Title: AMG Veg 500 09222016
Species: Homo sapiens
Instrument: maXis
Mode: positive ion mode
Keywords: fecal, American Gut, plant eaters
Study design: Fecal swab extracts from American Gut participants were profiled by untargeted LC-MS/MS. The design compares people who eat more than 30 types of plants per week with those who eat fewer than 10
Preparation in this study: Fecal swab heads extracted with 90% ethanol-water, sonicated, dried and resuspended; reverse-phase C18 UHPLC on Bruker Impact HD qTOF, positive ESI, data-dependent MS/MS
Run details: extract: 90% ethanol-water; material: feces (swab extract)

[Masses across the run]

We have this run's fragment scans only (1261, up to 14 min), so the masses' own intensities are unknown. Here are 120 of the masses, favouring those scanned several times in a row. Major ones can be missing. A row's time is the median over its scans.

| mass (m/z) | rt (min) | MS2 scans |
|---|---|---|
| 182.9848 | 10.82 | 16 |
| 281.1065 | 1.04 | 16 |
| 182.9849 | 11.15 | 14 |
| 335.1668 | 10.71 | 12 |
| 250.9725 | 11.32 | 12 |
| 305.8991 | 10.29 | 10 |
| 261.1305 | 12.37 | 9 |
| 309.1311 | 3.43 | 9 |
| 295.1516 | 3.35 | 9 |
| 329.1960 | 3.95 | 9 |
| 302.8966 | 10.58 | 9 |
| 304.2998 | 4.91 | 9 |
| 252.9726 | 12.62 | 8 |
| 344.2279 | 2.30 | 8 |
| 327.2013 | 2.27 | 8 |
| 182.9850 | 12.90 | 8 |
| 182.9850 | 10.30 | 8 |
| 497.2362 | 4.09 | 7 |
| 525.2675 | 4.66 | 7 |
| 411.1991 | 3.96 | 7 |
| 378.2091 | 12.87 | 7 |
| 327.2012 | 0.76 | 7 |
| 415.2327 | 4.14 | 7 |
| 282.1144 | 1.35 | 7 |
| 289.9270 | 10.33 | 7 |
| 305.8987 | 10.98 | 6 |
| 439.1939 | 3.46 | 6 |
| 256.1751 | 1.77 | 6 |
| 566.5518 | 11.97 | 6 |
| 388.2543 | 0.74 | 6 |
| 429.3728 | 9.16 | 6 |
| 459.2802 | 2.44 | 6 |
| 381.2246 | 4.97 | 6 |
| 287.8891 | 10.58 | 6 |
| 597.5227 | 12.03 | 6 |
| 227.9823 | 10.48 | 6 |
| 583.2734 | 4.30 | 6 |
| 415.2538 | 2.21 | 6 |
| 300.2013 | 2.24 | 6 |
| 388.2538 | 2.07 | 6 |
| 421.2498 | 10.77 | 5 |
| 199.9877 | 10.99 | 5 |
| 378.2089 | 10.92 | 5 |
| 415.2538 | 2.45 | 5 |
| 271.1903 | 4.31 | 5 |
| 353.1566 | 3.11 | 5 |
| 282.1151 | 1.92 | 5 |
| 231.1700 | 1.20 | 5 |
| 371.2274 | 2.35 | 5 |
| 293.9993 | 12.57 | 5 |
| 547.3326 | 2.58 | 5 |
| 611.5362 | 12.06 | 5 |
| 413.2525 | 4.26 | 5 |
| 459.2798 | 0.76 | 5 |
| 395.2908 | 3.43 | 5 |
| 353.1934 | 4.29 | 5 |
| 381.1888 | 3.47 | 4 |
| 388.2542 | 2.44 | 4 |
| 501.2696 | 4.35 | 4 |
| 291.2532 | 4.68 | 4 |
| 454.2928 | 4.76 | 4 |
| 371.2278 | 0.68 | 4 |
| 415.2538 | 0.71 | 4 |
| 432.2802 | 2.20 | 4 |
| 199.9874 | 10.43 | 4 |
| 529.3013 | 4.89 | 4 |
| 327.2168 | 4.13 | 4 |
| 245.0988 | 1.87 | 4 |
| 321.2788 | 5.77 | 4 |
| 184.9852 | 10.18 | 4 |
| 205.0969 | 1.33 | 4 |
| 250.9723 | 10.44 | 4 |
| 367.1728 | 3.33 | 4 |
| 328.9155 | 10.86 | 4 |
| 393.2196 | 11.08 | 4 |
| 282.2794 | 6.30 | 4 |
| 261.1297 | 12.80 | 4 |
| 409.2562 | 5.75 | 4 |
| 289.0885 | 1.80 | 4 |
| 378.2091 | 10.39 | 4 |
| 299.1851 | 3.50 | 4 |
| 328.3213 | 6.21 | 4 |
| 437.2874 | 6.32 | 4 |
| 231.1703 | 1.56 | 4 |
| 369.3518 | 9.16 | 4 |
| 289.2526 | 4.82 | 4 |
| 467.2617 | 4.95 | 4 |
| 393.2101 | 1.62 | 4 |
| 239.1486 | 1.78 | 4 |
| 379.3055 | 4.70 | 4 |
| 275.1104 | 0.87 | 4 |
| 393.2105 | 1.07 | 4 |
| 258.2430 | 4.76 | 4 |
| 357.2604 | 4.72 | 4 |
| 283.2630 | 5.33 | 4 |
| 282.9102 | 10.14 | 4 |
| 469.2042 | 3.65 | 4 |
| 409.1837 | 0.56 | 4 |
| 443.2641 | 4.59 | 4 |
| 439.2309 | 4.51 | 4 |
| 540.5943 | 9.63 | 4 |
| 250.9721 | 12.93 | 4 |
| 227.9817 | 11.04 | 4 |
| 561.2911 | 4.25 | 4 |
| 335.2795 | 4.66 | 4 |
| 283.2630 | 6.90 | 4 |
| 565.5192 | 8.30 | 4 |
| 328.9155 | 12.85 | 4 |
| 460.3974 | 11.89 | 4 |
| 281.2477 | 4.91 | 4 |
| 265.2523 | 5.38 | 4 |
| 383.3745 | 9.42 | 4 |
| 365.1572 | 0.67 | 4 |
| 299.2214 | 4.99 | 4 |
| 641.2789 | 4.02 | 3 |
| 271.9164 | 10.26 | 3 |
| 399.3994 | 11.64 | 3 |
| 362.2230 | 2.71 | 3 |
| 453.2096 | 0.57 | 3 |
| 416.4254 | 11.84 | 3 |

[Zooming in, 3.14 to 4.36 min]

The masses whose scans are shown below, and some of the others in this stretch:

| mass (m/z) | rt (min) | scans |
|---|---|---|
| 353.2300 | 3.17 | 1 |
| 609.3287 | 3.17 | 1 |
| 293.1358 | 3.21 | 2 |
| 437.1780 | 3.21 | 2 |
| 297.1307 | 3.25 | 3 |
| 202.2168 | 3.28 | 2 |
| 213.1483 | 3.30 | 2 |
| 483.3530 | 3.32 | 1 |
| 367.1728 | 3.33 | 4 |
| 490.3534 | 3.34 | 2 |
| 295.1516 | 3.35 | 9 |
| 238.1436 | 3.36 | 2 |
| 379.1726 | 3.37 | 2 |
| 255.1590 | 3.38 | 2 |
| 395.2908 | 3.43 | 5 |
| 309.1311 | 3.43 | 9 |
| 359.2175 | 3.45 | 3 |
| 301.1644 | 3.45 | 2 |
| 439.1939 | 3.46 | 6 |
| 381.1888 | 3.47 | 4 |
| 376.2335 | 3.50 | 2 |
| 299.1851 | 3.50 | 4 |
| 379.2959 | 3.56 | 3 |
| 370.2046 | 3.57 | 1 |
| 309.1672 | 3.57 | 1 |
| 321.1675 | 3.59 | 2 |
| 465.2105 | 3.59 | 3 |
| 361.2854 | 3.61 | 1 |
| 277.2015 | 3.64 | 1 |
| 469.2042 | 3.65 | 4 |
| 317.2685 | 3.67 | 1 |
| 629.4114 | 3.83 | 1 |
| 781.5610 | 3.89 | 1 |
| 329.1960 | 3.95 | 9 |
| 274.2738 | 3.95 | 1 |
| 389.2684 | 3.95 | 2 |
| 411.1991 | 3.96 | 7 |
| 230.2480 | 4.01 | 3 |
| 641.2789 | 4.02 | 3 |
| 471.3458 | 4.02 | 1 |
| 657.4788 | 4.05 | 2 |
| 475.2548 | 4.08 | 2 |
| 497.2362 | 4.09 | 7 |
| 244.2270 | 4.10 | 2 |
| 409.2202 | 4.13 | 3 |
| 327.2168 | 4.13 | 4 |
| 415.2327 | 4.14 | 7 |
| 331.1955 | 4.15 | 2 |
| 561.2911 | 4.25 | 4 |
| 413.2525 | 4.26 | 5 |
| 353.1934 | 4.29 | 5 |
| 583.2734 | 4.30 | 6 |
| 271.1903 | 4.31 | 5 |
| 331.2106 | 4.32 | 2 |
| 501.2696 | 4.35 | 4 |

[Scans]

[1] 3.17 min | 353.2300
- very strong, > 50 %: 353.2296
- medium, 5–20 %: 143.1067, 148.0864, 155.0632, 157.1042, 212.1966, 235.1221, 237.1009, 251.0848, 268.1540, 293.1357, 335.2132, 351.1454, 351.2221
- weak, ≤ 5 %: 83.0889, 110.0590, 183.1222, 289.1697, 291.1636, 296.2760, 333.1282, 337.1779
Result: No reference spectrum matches. Formula: undetermined. Small ions: 148.0864 C8H10N3+.

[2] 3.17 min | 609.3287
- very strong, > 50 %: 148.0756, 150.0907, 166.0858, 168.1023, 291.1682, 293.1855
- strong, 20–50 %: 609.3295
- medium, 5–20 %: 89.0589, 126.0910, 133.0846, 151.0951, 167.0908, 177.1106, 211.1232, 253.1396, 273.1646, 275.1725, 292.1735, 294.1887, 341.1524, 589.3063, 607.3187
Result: Assigned ions: 293.1855 C16H25N2O3+, 291.1682 C16H23N2O3+, 166.0858 C9H12NO2+, 148.0756 C9H10NO+. C33H45N4O7+; most likely C33H44N4O7 as [M+H]+. No structure assigned. Estimated probability 0.85. Class: Tetrapyrroles and derivatives.
Candidates for C33H44N4O7 [M+H]+, with the chance of each:
- CCC1=C(C)C(Cc2[nH]c(Cc3[nH]c(CC4NC(=O)C(C)=C4CCO)c(C)c3CCC(=O)O)c(CCC(=O)O)c2C)NC1=O 0.10
- other 0.90

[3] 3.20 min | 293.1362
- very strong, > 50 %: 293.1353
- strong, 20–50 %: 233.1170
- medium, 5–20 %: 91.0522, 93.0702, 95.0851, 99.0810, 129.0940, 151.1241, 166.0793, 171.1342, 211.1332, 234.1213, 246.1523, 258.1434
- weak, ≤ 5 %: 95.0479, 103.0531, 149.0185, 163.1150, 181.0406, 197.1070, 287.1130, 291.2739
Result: Tentative composition C14H22NaO5+.

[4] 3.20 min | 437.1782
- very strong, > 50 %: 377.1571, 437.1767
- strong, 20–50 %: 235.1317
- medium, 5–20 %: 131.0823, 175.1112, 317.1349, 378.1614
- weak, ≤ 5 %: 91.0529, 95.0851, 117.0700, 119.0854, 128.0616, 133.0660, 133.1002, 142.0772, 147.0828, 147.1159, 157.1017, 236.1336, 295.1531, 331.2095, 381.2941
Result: C20H30NaO9+; most likely C20H30O9 as [M+Na]+. No structure assigned. Estimated probability 0.97. Class: Carboxylic acids and derivatives.
Candidates for C20H30O9 [M+Na]+, with the chance of each:
- C=C(CCOC(C)=O)CC1CC(OC(C)=O)C(OC(C)=O)C(CCOC(C)=O)O1 0.11
- CC(=O)OC(C)CC(CC(CC1CC2CC(CC(=O)O2)O1)OC(C)=O)OC(C)=O (in silico) 0.09
- CC(=O)OC(C)CC(CC(CC1CC(OC(C)=O)C=CO1)OC(C)=O)OC(C)=O (in silico) 0.05
- C=CC(CC(COC(C)=O)OC(C)=O)OC(C=C)CC(COC(C)=O)OC(C)=O 0.04
- other 0.71

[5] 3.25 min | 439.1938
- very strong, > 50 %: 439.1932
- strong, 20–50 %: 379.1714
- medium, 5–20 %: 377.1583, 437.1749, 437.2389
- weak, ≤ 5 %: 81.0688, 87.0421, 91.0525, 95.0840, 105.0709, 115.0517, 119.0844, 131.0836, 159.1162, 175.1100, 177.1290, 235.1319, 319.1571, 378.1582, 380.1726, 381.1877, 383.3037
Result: Tentative composition C20H32NaO9+. A better scan would help confirm this.

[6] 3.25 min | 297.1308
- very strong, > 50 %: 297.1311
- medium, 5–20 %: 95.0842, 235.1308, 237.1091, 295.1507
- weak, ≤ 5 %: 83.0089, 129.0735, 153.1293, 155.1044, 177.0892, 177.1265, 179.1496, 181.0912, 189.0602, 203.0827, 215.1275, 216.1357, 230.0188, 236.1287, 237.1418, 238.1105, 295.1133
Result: C13H22NaO6+; most likely C13H22O6 as [M+Na]+. No structure assigned. A better scan would help confirm this. Estimated probability 0.91.
Candidates for C13H22O6 [M+Na]+, with the chance of each:
- 2,2-bis(acetyloxymethyl)pentyl acetate, CCCC(COC(C)=O)(COC(C)=O)COC(C)=O 0.17
- (3,5-diacetyloxy-2,4-dimethylpentyl) acetate, CC(=O)OCC(C)C(OC(C)=O)C(C)COC(C)=O 0.08
- other 0.75

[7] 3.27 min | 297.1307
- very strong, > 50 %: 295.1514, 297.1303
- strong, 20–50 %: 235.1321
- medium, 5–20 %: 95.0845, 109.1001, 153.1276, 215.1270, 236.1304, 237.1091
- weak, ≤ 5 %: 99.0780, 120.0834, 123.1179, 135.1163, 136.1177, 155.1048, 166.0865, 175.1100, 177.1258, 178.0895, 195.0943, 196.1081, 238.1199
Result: Ion formula C13H22NaO6+; adduct and structure open. A better scan would help confirm this.

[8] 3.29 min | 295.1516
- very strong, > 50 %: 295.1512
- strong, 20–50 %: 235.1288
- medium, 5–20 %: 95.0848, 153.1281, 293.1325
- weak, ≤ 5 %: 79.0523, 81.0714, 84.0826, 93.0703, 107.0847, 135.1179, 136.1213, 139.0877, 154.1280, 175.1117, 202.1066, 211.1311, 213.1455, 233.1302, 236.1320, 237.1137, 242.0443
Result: Tentative composition C14H24NaO5+. A better scan would help confirm this. Estimated probability 0.75.

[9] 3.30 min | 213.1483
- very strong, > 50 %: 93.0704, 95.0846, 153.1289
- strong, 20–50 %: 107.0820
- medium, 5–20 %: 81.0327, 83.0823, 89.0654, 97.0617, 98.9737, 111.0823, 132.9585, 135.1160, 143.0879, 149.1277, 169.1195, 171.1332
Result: Tentative composition C12H21O3+. A better scan would help confirm this. Much of the strong signal is not assigned to this ion.

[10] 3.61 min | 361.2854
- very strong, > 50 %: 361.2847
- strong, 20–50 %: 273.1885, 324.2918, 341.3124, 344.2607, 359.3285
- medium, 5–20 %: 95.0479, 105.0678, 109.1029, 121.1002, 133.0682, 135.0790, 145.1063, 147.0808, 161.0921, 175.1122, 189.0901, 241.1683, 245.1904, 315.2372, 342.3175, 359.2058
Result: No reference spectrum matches. Formula: undetermined. Small ions: 121.1002 C9H13+.

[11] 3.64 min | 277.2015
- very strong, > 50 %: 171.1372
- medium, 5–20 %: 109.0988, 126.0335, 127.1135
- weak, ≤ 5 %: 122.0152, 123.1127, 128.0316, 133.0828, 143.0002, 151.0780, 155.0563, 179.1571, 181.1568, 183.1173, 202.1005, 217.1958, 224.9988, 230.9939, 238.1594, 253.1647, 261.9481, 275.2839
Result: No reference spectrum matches. Candidate ion formulas, none certain: C14H29O5+ 0.11. Small ions: 171.1372 C10H19O2+.

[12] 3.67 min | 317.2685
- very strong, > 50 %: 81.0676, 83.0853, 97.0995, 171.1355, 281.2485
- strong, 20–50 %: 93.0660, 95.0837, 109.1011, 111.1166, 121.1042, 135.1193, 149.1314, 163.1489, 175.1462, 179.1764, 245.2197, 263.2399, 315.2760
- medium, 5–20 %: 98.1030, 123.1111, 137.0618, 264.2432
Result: Peaks explained: 149.1314 C11H17+, 111.1166 C8H15+, 109.1011 C8H13+, 83.0853 C6H11+. Ion formula C18H37O4+; adduct and structure open. Much of the strong signal is not assigned to this ion.

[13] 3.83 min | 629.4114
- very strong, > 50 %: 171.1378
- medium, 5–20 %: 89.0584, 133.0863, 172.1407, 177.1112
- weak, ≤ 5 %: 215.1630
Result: Tentatively CCCCCCCC(=O)OCCOCCOCCOCCOCCOCCOCCOCCOCCOCCOCCO (C30H60O13, [M+H]+). Estimated probability 0.68. Class: Fatty Acyls.
Candidates for C30H60O13 [M+H]+, with the chance of each:
- CCCCCCCC(=O)OCCOCCOCCOCCOCCOCCOCCOCCOCCOCCOCCO 0.68
- CCCCC(CC)C(=O)OCCOCCOCCOCCOCCOCCOCCOCCOCCOCCOCCO 0.07
- other 0.25

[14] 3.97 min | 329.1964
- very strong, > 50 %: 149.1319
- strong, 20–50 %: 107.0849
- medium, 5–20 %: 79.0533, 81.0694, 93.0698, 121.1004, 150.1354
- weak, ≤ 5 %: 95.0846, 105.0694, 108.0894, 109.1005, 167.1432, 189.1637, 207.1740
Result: C17H29O6+; most likely C17H28O6 as [M+H]+. No structure assigned. Estimated probability 0.90. Class: Carboxylic acids and derivatives.

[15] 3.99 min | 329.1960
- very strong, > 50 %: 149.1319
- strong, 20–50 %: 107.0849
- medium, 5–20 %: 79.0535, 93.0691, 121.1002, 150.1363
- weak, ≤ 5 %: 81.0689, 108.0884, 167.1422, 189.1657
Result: Peaks explained: 149.1319 C11H17+, 107.0849 C8H11+. C17H29O6+; most likely C17H28O6 as [M+H]+. No structure assigned. Estimated probability 0.90. Class: Carboxylic acids and derivatives.

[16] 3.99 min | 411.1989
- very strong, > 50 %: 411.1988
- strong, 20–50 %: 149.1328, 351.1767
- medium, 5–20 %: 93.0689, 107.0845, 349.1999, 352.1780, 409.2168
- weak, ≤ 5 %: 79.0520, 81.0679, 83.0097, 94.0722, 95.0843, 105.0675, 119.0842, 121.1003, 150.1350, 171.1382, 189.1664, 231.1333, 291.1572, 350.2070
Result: Assigned ions: 351.1767 C17H28NaO6+, 149.1328 C11H17+, 107.0845 C8H11+. C19H32NaO8+; most likely C19H32O8 as [M+Na]+. No structure assigned. Estimated probability 0.97. Class: Carboxylic acids and derivatives.

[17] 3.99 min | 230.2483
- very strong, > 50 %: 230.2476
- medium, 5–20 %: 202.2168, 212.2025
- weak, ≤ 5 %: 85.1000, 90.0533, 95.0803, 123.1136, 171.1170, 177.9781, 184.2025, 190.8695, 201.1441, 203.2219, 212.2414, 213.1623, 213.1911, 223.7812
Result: Tentative composition C14H32NO+. A better scan would help confirm this.

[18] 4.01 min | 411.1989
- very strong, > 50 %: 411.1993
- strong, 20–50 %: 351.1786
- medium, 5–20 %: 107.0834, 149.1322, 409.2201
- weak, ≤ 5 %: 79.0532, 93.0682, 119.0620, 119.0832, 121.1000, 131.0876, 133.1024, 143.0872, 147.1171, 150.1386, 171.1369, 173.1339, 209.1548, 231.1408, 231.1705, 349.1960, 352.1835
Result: Fragment formulas: 351.1786 C19H27O6+, 149.1322 C11H17+, 79.0532 C6H7+. C19H32NaO8+; most likely C19H32O8 as [M+Na]+. No structure assigned. Estimated probability 0.93. Class: Carboxylic acids and derivatives.

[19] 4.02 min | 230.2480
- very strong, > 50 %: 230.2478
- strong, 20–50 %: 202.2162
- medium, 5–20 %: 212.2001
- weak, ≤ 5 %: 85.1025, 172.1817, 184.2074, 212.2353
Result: Fragments: 212.2353 C14H30N+, 202.2162 C12H28NO+. C14H32NO+; most likely C14H31NO as [M+H]+. No structure assigned. Estimated probability 0.97.

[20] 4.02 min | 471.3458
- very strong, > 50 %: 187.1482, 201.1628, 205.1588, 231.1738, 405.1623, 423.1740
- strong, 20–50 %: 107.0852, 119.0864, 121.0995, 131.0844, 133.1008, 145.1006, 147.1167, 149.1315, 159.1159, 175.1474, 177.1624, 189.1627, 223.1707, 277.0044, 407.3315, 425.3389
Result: Ion formula C30H47O4+; adduct and structure open.

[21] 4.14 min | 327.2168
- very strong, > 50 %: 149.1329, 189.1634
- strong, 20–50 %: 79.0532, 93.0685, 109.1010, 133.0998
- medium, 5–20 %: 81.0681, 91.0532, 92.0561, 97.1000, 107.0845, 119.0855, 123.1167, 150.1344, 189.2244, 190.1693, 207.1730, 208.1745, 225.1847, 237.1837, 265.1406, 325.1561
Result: C18H31O5+; most likely C18H30O5 as [M+H]+. No structure assigned. Estimated probability 0.93.

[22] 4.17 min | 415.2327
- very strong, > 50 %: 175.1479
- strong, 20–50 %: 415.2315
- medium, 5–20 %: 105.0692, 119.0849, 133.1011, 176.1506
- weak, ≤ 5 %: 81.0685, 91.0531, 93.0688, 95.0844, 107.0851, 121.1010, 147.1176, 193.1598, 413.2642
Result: C21H35O8+; most likely C21H34O8 as [M+H]+. No structure assigned. Estimated probability 0.90.
Candidates for C21H34O8 [M+H]+, with the chance of each:
- CC(=O)OC(C)C=CC1=C(C)CC(OC2OC(CO)C(O)C(O)C2O)CC1(C)C (in silico) 0.11
- other 0.89

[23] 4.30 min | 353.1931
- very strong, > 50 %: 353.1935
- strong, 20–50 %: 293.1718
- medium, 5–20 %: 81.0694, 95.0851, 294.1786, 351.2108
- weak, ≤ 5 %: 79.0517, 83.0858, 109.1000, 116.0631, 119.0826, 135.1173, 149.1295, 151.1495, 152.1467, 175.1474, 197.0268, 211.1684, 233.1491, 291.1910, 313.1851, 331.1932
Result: C17H30NaO6+; most likely C17H30O6 as [M+Na]+. No structure assigned. Estimated probability 0.95.
Candidates for C17H30O6 [M+Na]+, with the chance of each:
- (3,7-diacetyloxy-2,8-dimethylnonan-5-yl) acetate, CC(=O)OC(CC(OC(C)=O)C(C)C)CC(OC(C)=O)C(C)C 0.11
- 2,2-bis(acetyloxymethyl)nonyl acetate, CCCCCCCC(COC(C)=O)(COC(C)=O)COC(C)=O 0.11
- other 0.78

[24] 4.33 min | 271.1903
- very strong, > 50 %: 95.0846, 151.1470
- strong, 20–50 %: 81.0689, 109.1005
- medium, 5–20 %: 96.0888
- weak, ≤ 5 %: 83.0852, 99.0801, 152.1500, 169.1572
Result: C15H27O4+; most likely C15H26O4 as [M+H]+. No structure assigned. Estimated probability 0.89.

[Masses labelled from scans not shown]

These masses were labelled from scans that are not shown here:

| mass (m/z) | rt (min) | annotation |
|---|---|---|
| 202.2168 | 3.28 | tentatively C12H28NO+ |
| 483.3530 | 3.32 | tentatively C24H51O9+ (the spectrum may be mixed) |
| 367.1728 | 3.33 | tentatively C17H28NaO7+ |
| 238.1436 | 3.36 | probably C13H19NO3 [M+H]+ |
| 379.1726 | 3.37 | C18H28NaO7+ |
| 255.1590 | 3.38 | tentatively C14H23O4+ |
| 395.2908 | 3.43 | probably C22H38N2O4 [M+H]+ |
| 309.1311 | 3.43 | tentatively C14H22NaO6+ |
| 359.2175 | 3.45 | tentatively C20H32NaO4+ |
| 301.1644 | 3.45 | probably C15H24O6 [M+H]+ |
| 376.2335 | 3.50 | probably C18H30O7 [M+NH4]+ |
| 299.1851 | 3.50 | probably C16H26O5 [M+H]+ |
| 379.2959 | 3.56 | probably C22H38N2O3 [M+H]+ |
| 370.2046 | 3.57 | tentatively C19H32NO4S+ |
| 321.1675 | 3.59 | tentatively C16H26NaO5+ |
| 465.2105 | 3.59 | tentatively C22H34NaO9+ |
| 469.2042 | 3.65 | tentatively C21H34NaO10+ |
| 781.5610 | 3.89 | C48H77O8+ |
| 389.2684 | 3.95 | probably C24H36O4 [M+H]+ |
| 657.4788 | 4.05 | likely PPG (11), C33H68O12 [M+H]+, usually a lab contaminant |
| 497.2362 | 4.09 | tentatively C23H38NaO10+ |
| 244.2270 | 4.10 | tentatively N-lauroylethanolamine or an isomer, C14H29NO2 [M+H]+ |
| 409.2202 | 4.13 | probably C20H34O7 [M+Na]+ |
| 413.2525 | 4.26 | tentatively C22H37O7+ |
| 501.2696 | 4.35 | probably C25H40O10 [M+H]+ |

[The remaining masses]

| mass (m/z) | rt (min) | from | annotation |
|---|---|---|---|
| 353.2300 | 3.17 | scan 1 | unlabelled |
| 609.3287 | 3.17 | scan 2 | probably C33H44N4O7 [M+H]+ |
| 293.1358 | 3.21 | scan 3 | tentatively C14H22NaO5+ |
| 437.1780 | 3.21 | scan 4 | probably C20H30O9 [M+Na]+ |
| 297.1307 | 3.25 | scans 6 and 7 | probably C13H22O6 [M+Na]+ |
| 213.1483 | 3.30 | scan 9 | tentatively C12H21O3+ (the spectrum may be mixed) |
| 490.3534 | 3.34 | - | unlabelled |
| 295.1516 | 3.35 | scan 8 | tentatively C14H24NaO5+ |
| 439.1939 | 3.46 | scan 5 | tentatively C20H32NaO9+ |
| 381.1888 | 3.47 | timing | probably [M+Na]+ of the molecule that gives 376.2335 (C18H30O7) |
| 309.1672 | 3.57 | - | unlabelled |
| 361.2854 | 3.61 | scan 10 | unlabelled |
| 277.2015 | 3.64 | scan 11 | unlabelled |
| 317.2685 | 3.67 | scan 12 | probably C18H37O4+ (the spectrum may be mixed) |
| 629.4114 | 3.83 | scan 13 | tentatively CCCCCCCC(=O)OCCOCCOCCOCCOCCOCCOCCOCCOCCOCCOCCO, C30H60O13 [M+H]+, usually a lab contaminant |
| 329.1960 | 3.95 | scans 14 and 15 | probably C17H28O6 [M+H]+ |
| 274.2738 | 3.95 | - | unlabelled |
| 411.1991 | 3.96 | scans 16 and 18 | probably C19H32O8 [M+Na]+ |
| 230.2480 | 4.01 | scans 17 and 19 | probably C14H31NO [M+H]+ |
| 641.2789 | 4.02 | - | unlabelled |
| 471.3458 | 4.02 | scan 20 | probably C30H47O4+ |
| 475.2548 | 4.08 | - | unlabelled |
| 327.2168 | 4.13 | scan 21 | probably C18H30O5 [M+H]+ |
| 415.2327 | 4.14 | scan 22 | probably C21H34O8 [M+H]+ |
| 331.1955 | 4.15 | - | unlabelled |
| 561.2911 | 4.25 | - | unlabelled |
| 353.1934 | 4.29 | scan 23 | probably C17H30O6 [M+Na]+ |
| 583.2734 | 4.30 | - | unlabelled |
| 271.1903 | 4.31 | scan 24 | probably C15H26O4 [M+H]+ |
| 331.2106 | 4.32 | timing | probably [M+H]+ of the molecule that gives 353.1934 (C17H30O6) |

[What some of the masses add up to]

- At 3.50 min, 2 masses probably come from one molecule, C18H30O7: 376.2335 [M+NH4]+ and 381.1888 [M+Na]+.
- At 4.29 min, 2 masses probably come from one molecule, C17H30O6: 353.1934 [M+Na]+ and 331.2106 [M+H]+.